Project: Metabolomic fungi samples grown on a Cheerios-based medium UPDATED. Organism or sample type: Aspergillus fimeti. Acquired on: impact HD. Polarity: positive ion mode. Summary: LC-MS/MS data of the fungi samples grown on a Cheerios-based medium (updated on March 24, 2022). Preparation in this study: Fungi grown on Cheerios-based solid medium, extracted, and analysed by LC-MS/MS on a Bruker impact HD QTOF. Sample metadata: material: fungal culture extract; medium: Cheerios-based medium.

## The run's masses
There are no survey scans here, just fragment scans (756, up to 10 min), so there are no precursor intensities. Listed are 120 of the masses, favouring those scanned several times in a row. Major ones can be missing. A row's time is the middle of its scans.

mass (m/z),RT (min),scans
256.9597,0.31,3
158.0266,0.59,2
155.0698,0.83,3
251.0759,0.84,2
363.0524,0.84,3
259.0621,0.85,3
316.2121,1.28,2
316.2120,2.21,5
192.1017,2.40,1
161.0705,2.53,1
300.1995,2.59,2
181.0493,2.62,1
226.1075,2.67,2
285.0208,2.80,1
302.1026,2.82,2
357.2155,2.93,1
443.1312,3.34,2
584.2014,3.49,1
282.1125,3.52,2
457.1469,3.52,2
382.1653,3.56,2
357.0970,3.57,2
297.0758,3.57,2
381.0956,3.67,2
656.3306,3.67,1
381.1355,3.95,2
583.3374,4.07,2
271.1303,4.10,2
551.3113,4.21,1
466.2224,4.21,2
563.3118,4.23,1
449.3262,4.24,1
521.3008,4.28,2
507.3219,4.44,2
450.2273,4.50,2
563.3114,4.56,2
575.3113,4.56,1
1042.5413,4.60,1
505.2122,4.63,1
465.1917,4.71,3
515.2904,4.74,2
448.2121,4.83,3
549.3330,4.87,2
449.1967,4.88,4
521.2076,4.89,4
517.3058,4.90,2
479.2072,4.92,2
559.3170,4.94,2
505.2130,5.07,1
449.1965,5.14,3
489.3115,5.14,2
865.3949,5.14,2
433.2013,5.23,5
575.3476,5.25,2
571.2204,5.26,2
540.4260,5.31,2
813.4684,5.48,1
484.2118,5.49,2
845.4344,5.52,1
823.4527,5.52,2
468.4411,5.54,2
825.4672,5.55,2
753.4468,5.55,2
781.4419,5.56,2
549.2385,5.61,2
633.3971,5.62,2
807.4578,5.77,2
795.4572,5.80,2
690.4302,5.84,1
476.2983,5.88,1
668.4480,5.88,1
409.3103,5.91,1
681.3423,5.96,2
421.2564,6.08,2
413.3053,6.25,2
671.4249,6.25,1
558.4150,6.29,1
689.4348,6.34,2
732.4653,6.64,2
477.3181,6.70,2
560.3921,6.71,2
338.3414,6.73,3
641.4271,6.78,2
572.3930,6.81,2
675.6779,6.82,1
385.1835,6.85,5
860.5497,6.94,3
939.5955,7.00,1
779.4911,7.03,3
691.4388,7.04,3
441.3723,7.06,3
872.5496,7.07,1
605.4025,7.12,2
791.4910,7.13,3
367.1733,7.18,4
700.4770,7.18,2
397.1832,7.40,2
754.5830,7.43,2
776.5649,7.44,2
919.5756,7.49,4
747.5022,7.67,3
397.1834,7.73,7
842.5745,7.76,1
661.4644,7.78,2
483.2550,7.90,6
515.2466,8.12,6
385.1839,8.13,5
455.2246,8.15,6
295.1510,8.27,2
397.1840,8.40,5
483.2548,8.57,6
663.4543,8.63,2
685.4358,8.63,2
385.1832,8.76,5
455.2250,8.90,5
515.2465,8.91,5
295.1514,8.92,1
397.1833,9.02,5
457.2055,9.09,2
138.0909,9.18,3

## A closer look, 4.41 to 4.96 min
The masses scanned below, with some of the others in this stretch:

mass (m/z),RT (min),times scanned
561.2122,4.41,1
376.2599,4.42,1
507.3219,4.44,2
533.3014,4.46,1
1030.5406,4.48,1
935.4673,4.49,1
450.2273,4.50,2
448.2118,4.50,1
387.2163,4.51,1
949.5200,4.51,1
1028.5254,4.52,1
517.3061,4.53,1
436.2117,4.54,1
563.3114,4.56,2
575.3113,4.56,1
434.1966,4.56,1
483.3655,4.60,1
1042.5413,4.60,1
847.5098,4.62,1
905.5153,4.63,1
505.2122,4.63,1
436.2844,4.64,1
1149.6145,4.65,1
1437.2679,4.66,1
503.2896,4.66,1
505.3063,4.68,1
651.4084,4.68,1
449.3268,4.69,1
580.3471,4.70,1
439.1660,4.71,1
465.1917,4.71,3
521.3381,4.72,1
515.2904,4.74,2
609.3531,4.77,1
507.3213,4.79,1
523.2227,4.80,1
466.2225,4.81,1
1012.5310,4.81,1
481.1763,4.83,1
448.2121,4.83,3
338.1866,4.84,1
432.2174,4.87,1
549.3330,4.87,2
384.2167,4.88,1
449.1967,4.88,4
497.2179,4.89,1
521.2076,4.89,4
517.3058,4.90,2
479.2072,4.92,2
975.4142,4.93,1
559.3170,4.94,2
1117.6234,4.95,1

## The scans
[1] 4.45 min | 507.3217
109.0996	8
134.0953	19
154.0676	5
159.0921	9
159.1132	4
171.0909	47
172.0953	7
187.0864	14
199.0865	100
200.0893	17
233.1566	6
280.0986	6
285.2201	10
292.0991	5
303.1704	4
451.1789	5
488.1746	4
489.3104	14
C31H43N2O4+; most likely C31H42N2O4 as [M+H]+. No structure assigned. Confidence 0.92.
Peaks:
134.0953 C9H12N+
159.0921 C10H11N2+
159.1132 C7H15N2O2+
171.0909 C11H11N2+
187.0864 C11H11N2O+
199.0865 C12H11N2O+
285.2201 C20H29O+
303.1704 C17H23N2O3+
489.3104 C31H41N2O3+ (loss of H2O)

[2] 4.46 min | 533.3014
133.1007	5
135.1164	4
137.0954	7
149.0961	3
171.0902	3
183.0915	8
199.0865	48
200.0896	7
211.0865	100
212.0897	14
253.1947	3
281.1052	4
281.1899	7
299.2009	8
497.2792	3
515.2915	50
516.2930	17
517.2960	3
C32H41N2O5+; most likely C32H40N2O5 as [M+H]+. No structure assigned. Confidence 0.97. Likely class: Naphthofurans.
Possible structures for C32H40N2O5 [M+H]+ (probability):
CC1(C)OC(=O)C=CC2(C)C1CC(O)C1(C)C3CC4(OC3(C)CCC21)c1ccccc1N1C(=O)C2(CC2)NC14 (in silico) (0.21)
other (0.79)
Peaks:
133.1007 C10H13+
135.1164 C10H15+
137.0954 C9H13O+
183.0915 C12H11N2+
199.0865 C12H11N2O+
211.0865 C13H11N2O+
281.1899 C20H25O+
299.2009 C20H27O2+

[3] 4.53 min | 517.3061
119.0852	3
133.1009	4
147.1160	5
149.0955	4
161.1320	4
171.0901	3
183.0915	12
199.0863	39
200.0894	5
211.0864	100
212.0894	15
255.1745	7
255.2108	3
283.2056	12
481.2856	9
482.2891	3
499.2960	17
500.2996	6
Composition C32H41N2O4+; not identified further. Confidence 0.94.
Peaks:
133.1009 C10H13+
147.1160 C11H15+
183.0915 C12H11N2+
199.0863 C12H11N2O+
211.0864 C13H11N2O+
255.1745 C18H23O+
283.2056 C20H27O+
481.2856 C32H37N2O2+ (loss of 2 H2O)
499.2960 C32H39N2O3+ (loss of H2O)

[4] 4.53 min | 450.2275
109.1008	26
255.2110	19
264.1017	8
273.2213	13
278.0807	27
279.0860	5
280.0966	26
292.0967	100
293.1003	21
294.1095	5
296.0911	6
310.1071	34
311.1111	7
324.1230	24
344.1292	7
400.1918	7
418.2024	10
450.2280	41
Composition C27H32NO5+; not identified further. Confidence 0.99. Likely class: Quinolines and derivatives.
Possible structures (probability):
COc1ccc(C2(O)c3c(ccc(C=CC(C)(O)CCC=C(C)C)c3O)NC(=O)C2OC)cc1 as [M+H-H2O]+ (0.22)
Penigequinolone A, COc1ccc(C2(O)c3c(ccc(C=CC4(C)CCC(C)(C)CO4)c3O)NC(=O)C2OC)cc1 as [M+H-H2O]+ (0.06)
Pesimquinolone D, C=C(C)C1CCC(C)=CC1c1ccc2c(c1O)C(O)(c1ccc(OC)cc1)C(OC)C(=O)N2 as [M+H]+ (0.05)
Yaequinolone J1, COc1ccc(C2(O)c3c(ccc4c3OC(C)(CCC=C(C)C)C=C4)NC(=O)C2OC)cc1 as [M+H]+ (0.05)
other (0.62)
Peaks:
109.1008 C8H13+
255.2110 C19H27+
264.1017 C17H14NO2+
278.0807 C17H12NO3+
280.0966 C17H14NO3+
292.0967 C18H14NO3+
296.0911 C17H14NO4+
310.1071 C18H16NO4+
324.1230 C19H18NO4+
450.2280 precursor

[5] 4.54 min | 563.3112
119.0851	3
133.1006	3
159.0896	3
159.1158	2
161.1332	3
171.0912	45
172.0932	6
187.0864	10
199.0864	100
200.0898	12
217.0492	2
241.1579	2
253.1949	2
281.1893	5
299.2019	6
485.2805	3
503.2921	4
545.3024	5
[M+H]+ of C33H42N2O6. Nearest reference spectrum Teraspiridole A, CC1NC2N(C1=O)c1ccccc1C21CC2C(C)(CCC3C4(C)C=CC(=O)OC(C)(C)C4CC(OC(C)=O)C23C)O1; the fit is partial, so an isomer is as likely.
Peaks:
119.0851 C9H11+
133.1006 C10H13+
159.1158 C12H15+
171.0912 C11H11N2+
187.0864 C11H11N2O+
199.0864 C12H11N2O+
241.1579 C17H21O+
281.1893 C20H25O+
485.2805 C31H37N2O3+ (loss of C2H6O3)

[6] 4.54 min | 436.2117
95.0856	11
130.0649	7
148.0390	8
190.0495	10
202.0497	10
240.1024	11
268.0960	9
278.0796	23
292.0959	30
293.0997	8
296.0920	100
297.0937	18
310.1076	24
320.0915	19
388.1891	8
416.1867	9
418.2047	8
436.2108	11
Ion formula probably C26H30NO5+. Confidence 0.80. Likely class: Quinolines and derivatives.
Peaks:
95.0856 C7H11+
130.0649 C9H8N+
148.0390 C8H6NO2+
190.0495 C10H8NO3+
202.0497 C11H8NO3+
240.1024 C15H14NO2+
268.0960 C16H14NO3+
278.0796 C17H12NO3+
292.0959 C18H14NO3+
296.0920 C17H14NO4+
310.1076 C18H16NO4+
320.0915 C19H14NO4+
388.1891 C25H26NO3+ (loss of CH4O2)
436.2108 precursor

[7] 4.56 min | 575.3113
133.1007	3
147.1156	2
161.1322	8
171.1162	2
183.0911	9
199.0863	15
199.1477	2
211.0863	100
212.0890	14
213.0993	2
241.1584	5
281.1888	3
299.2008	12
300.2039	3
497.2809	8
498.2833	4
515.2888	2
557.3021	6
C34H43N2O6+; most likely C34H42N2O6 as [M+H]+. No structure assigned. Confidence 0.98. Likely class: Naphthofurans.
Peaks:
161.1322 C12H17+
183.0911 C12H11N2+
199.0863 C12H11N2O+
211.0863 C13H11N2O+
241.1584 C17H21O+
299.2008 C20H27O2+

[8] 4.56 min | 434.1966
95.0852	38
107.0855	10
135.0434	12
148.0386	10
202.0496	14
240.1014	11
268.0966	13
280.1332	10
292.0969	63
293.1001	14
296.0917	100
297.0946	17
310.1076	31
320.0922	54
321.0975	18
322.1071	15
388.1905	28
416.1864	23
Composition C26H28NO5+; not identified further. Confidence 0.97.
Peaks:
95.0852 C7H11+
107.0855 C8H11+
135.0434 C8H7O2+
148.0386 C8H6NO2+
202.0496 C11H8NO3+
240.1014 C15H14NO2+
268.0966 C16H14NO3+
280.1332 C18H18NO2+
292.0969 C18H14NO3+
296.0917 C17H14NO4+
310.1076 C18H16NO4+
320.0922 C19H14NO4+
322.1071 C19H16NO4+
388.1905 C25H26NO3+ (loss of CH2O2)

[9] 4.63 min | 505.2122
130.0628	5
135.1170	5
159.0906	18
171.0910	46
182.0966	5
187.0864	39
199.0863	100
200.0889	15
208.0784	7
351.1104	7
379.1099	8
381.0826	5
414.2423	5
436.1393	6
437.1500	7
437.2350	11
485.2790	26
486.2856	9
By mass alone: 171.0910 C11H11N2+, 135.1170 C10H15+.

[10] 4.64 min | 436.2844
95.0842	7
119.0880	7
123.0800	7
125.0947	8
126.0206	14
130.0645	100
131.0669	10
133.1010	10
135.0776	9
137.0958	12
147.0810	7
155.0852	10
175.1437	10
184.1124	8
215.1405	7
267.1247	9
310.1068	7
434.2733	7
Composition C28H38NO3+; not identified further. Confidence 0.96.
Peaks:
123.0800 C8H11O+
130.0645 C9H8N+
133.1010 C10H13+
137.0958 C9H13O+
147.0810 C10H11O+
155.0852 C12H11+
184.1124 C13H14N+

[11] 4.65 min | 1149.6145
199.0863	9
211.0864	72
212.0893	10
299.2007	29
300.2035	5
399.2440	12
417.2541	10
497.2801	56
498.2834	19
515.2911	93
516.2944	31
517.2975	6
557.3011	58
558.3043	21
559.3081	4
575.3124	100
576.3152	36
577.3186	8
Composition C68H85N4O12+; not identified further. Confidence 0.97.
Peaks:
199.0863 C12H11N2O+
211.0864 C13H11N2O+
299.2007 C20H27O2+
399.2440 C15H35N4O8+

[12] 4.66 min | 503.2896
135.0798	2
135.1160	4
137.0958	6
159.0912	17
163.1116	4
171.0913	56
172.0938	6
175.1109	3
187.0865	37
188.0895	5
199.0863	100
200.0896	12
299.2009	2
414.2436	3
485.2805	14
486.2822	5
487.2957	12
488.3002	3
Ion formula probably C31H39N2O4+. Confidence 0.59.
Peaks:
135.1160 C10H15+
137.0958 C9H13O+
159.0912 C10H11N2+
171.0913 C11H11N2+
187.0865 C11H11N2O+
199.0863 C12H11N2O+
485.2805 C31H37N2O3+ (loss of H2O)

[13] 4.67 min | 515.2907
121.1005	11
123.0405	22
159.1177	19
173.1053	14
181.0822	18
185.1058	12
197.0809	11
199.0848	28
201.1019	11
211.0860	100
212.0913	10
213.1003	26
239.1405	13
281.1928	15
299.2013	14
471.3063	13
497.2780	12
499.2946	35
C32H39N2O4+; most likely C32H38N2O4 as [M+H]+. No structure assigned.

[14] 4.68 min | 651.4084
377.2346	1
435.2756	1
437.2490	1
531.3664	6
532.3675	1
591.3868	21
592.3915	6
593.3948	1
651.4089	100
C34H60NaO10+; most likely C34H60O10 as [M+Na]+. No structure assigned. Confidence 0.73.
Peaks:
437.2490 C22H38NaO7+
651.4089 precursor

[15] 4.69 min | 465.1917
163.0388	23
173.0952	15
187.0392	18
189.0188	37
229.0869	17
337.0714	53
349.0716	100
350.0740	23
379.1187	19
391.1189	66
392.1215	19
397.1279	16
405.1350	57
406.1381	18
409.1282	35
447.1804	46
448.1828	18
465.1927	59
Precursor loses H2O to 447.1804, C4H8 to 409.1282, C5H8 to 397.1279.

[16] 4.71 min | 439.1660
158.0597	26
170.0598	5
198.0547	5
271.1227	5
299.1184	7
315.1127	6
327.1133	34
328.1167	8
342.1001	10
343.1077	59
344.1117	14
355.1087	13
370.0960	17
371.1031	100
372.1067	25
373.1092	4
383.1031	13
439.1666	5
C27H23N2O4+; most likely C27H22N2O4 as [M+H]+. No structure assigned. Confidence 0.92.
Possible structures for C27H22N2O4 [M+H]+ (probability):
Quinone C1-1, C=CC(C)(C)c1[nH]c2ccccc2c1C1=C(O)C(=O)C(c2c[nH]c3ccccc23)=C(O)C1=O (0.11)
CC(C)=CCc1ccc2cc(C3=C(O)C(=O)C(c4cc5ccccc5[nH]4)=C(O)C3=O)[nH]c2c1 (0.06)
CC(C)=CCn1cc(C2=C(O)C(=O)C(c3c[nH]c4ccccc34)=C(O)C2=O)c2ccccc21 (0.06)
C=CC(C)(C)n1cc(C2=C(O)C(=O)C(c3c[nH]c4ccccc34)=C(O)C2=O)c2ccccc21 (0.06)
other (0.71)
Peaks:
158.0597 C10H8NO+
170.0598 C11H8NO+
198.0547 C12H8NO2+
271.1227 C19H15N2+
315.1127 C20H15N2O2+
327.1133 C21H15N2O2+
342.1001 C21H14N2O3+•
343.1077 C21H15N2O3+ (loss of C6H8O)
371.1031 C22H15N2O4+ (loss of C5H8)
383.1031 C23H15N2O4+ (loss of C4H8)
439.1666 precursor

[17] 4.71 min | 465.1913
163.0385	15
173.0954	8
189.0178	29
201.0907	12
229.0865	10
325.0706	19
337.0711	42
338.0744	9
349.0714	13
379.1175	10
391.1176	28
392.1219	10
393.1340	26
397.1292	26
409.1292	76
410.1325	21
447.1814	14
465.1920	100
Unknown.

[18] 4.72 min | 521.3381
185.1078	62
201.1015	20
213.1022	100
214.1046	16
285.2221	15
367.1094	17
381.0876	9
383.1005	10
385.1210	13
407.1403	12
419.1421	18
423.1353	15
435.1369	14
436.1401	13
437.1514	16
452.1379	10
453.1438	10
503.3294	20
No annotation.

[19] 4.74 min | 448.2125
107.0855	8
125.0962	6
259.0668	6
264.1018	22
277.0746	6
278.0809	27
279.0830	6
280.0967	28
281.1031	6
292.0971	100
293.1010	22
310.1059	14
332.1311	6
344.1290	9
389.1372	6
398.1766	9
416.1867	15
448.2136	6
Tentatively Pesimquinolone H, C=C(C)C1CCC(C)(C=Cc2ccc3c(c2O)C(O)(c2ccc(OC)cc2)C(OC)C(=O)N3)O1 or a related isomer (C27H31NO6, [M+H-H2O]+). Confidence 0.57. Likely class: Quinolines and derivatives.
Possible structures for C27H31NO6 [M+H-H2O]+ (probability):
Pesimquinolone H, C=C(C)C1CCC(C)(C=Cc2ccc3c(c2O)C(O)(c2ccc(OC)cc2)C(OC)C(=O)N3)O1 (0.08)
Aspoquinolone B, COc1ccc(C2(O)c3c(ccc(C=CC4(C)OC(C)(C)C5CC54)c3O)NC(=O)C2OC)cc1 (0.07)
COc1ccc(C2(O)c3c(ccc(C=CC(C)=CCC4OC4(C)C)c3O)NC(=O)C2OC)cc1 (0.05)
COc1ccc(C2(O)c3c(ccc(C=CC4(C)CCC(=O)C(C)C4)c3O)NC(=O)C2OC)cc1 (0.03)
other (0.77)
Peaks:
107.0855 C8H11+
125.0962 C8H13O+
264.1018 C17H14NO2+
278.0809 C17H12NO3+
280.0967 C17H14NO3+
292.0971 C18H14NO3+
310.1059 C18H16NO4+
389.1372 C24H21O5+ (loss of C3H9N)
448.2136 precursor

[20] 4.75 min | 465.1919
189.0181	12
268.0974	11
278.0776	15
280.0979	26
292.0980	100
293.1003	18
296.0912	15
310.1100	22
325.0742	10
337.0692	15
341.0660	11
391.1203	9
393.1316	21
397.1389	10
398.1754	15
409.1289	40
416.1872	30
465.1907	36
Precursor loses C4H8 to 409.1289.

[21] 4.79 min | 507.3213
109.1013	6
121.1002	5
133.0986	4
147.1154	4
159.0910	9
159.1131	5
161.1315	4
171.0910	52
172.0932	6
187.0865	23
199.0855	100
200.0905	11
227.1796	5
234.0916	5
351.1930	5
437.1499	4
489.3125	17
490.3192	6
C31H43N2O4+; most likely C31H42N2O4 as [M+H]+. No structure assigned. Confidence 0.92.
Peaks:
109.1013 C8H13+
121.1002 C9H13+
159.0910 C10H11N2+
159.1131 C7H15N2O2+
161.1315 C12H17+
171.0910 C11H11N2+
187.0865 C11H11N2O+
199.0855 C12H11N2O+
227.1796 C17H23+
234.0916 C16H12NO+

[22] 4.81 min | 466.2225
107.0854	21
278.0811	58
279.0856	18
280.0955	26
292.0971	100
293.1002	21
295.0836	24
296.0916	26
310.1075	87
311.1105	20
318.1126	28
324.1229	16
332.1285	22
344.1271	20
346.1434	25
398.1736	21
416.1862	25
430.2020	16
Appears at about the same time as scan 19, and together they fit one molecule, C27H31NO6, as [M+H-H2O]+ there and [M+H]+ here. That would make the ion C27H32NO6+.
Possible structures (probability):
Pesimquinolone H, C=C(C)C1CCC(C)(C=Cc2ccc3c(c2O)C(O)(c2ccc(OC)cc2)C(OC)C(=O)N3)O1 as [M+H]+ (0.36)
Aspoquinolone B, COc1ccc(C2(O)c3c(ccc(C=CC4(C)OC(C)(C)C5CC54)c3O)NC(=O)C2OC)cc1 as [M+H]+ (0.23)
COc1ccc(C2(O)c3c(ccc(C=CC(C)=CCC4OC4(C)C)c3O)NC(=O)C2OC)cc1 as [M+H]+ (0.15)
Aspoquinolone C/D, COc1ccc(C2(O)c3c(ccc(C=CC4(C)CCC(O)C(C)(C)O4)c3O)NC(=O)C2OC)cc1 as [M+H-H2O]+ (0.04)
other (0.22)
Peaks:
107.0854 C8H11+
278.0811 C17H12NO3+
280.0955 C17H14NO3+
292.0971 C18H14NO3+
295.0836 C17H13NO4+•
296.0916 C17H14NO4+
310.1075 C18H16NO4+
318.1126 C20H16NO3+
324.1229 C19H18NO4+
332.1285 C21H18NO3+
346.1434 C22H20NO3+
398.1736 C26H24NO3+
416.1862 C26H26NO4+
430.2020 C27H28NO4+ (loss of 2 H2O)

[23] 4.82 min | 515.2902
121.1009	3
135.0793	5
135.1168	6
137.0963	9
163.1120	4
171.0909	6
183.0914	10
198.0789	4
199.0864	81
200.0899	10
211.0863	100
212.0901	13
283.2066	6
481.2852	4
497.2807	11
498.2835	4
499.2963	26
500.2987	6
C32H39N2O4+; most likely C32H38N2O4 as [M+H]+. No structure assigned. Confidence 0.77.
Peaks:
135.0793 C9H11O+
135.1168 C10H15+
137.0963 C9H13O+
171.0909 C11H11N2+
183.0914 C12H11N2+
199.0864 C12H11N2O+
211.0863 C13H11N2O+
497.2807 C32H37N2O3+ (loss of H2O)

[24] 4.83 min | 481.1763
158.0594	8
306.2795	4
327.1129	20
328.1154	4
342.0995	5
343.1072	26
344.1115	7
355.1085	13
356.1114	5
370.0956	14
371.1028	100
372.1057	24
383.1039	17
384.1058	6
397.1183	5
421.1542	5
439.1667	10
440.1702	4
Ion formula probably C29H25N2O5+. Confidence 0.57.
Possible structures for C29H24N2O5 [M+H]+ (probability):
C=CC(C)(C)c1[nH]c2ccccc2c1C1=C(O)C(=O)C(c2c[nH]c3ccccc23)=C(OC(C)=O)C1=O (in silico) (0.05)
CC(=O)OC1=C(c2c(CC=C(C)C)[nH]c3ccccc23)C(=O)C(O)=C(c2c[nH]c3ccccc23)C1=O (in silico) (0.03)
C=CC(C)(C)c1[nH]c2ccccc2c1C1=C(OC(C)=O)C(=O)C(c2c[nH]c3ccccc23)=C(O)C1=O (in silico) (0.03)
other (0.89)
Peaks:
158.0594 C10H8NO+
327.1129 C21H15N2O2+
343.1072 C21H15N2O3+
371.1028 C22H15N2O4+
397.1183 C24H17N2O4+ (loss of C5H8O)
421.1542 C27H21N2O3+ (loss of C2H4O2)

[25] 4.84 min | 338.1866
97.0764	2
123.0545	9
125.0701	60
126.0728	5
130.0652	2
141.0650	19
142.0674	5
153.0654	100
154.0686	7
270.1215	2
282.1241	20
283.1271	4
C20H24N3O2+; most likely C20H23N3O2 as [M+H]+. No structure assigned. Confidence 0.78.
Possible structures for C20H23N3O2 [M+H]+ (probability):
Astepyrazinol A, COc1nc(C)c(=O)[nH]c1Cc1c[nH]c2c(CC=C(C)C)cccc12 (0.50)
other (0.50)
Peaks:
123.0545 C6H7N2O+
125.0701 C6H9N2O+
141.0650 C6H9N2O2+
153.0654 C7H9N2O2+
282.1241 C16H16N3O2+ (loss of C4H8)

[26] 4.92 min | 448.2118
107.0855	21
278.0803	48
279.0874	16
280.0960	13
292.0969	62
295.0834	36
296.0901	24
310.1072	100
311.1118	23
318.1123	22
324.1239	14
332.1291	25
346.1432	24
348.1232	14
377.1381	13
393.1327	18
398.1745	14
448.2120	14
Composition C27H30NO5+; not identified further. Confidence 1.00. Likely class: Quinolines and derivatives.
Peaks:
107.0855 C8H11+
278.0803 C17H12NO3+
280.0960 C17H14NO3+
292.0969 C18H14NO3+
295.0834 C17H13NO4+•
296.0901 C17H14NO4+
310.1072 C18H16NO4+
318.1123 C20H16NO3+
346.1432 C22H20NO3+
348.1232 C21H18NO4+
377.1381 C23H21O5+ (loss of C4H9N)
398.1745 C26H24NO3+
448.2120 precursor

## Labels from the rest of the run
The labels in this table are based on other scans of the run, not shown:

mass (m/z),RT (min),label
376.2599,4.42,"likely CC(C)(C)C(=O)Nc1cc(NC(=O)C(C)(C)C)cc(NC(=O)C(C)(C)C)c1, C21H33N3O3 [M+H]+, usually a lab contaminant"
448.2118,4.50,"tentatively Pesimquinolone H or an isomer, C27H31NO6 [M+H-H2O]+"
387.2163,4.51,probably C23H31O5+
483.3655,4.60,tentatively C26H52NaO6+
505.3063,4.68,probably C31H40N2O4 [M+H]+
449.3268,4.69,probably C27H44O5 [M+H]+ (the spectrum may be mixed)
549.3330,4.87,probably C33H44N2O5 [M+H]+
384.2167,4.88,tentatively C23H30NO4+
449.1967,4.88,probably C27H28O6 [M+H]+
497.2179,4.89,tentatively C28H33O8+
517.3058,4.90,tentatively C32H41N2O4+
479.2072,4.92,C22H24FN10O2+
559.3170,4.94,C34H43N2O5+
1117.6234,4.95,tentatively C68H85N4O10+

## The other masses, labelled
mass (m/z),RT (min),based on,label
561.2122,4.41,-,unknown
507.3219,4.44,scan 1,probably C31H42N2O4 [M+H]+
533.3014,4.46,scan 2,probably C32H40N2O5 [M+H]+
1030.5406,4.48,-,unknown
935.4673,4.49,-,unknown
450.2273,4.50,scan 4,C27H32NO5+
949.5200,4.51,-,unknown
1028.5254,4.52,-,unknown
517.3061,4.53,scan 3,C32H41N2O4+
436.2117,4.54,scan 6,tentatively C26H30NO5+
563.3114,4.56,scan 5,"tentatively Teraspiridole A or an isomer, C33H42N2O6 [M+H]+"
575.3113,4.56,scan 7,probably C34H42N2O6 [M+H]+
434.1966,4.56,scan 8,C26H28NO5+
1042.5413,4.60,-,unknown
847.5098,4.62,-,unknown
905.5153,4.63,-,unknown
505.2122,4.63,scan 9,unknown
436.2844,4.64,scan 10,C28H38NO3+
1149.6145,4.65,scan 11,C68H85N4O12+
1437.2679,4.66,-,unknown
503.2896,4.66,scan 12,tentatively C31H39N2O4+
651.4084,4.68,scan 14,probably C34H60O10 [M+Na]+
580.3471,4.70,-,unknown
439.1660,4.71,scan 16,probably C27H22N2O4 [M+H]+
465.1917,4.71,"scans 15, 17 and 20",unknown
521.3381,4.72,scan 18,unknown
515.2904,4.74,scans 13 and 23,probably C32H38N2O4 [M+H]+
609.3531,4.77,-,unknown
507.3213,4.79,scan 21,probably C31H42N2O4 [M+H]+
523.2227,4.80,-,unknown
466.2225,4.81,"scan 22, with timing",probably [M+H]+ of the molecule that gives 448.2121 (tentatively Pesimquinolone H or an isomer)
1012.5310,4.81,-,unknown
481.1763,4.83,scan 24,tentatively C29H25N2O5+
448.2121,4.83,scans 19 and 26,"tentatively Pesimquinolone H or an isomer, C27H31NO6 [M+H-H2O]+"
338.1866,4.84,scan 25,probably C20H23N3O2 [M+H]+
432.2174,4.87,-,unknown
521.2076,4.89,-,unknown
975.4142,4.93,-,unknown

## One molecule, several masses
- At 4.83 min, 2 masses probably come from one molecule, tentatively Pesimquinolone H or an isomer (C27H31NO6): 448.2121 [M+H-H2O]+ and 466.2225 [M+H]+.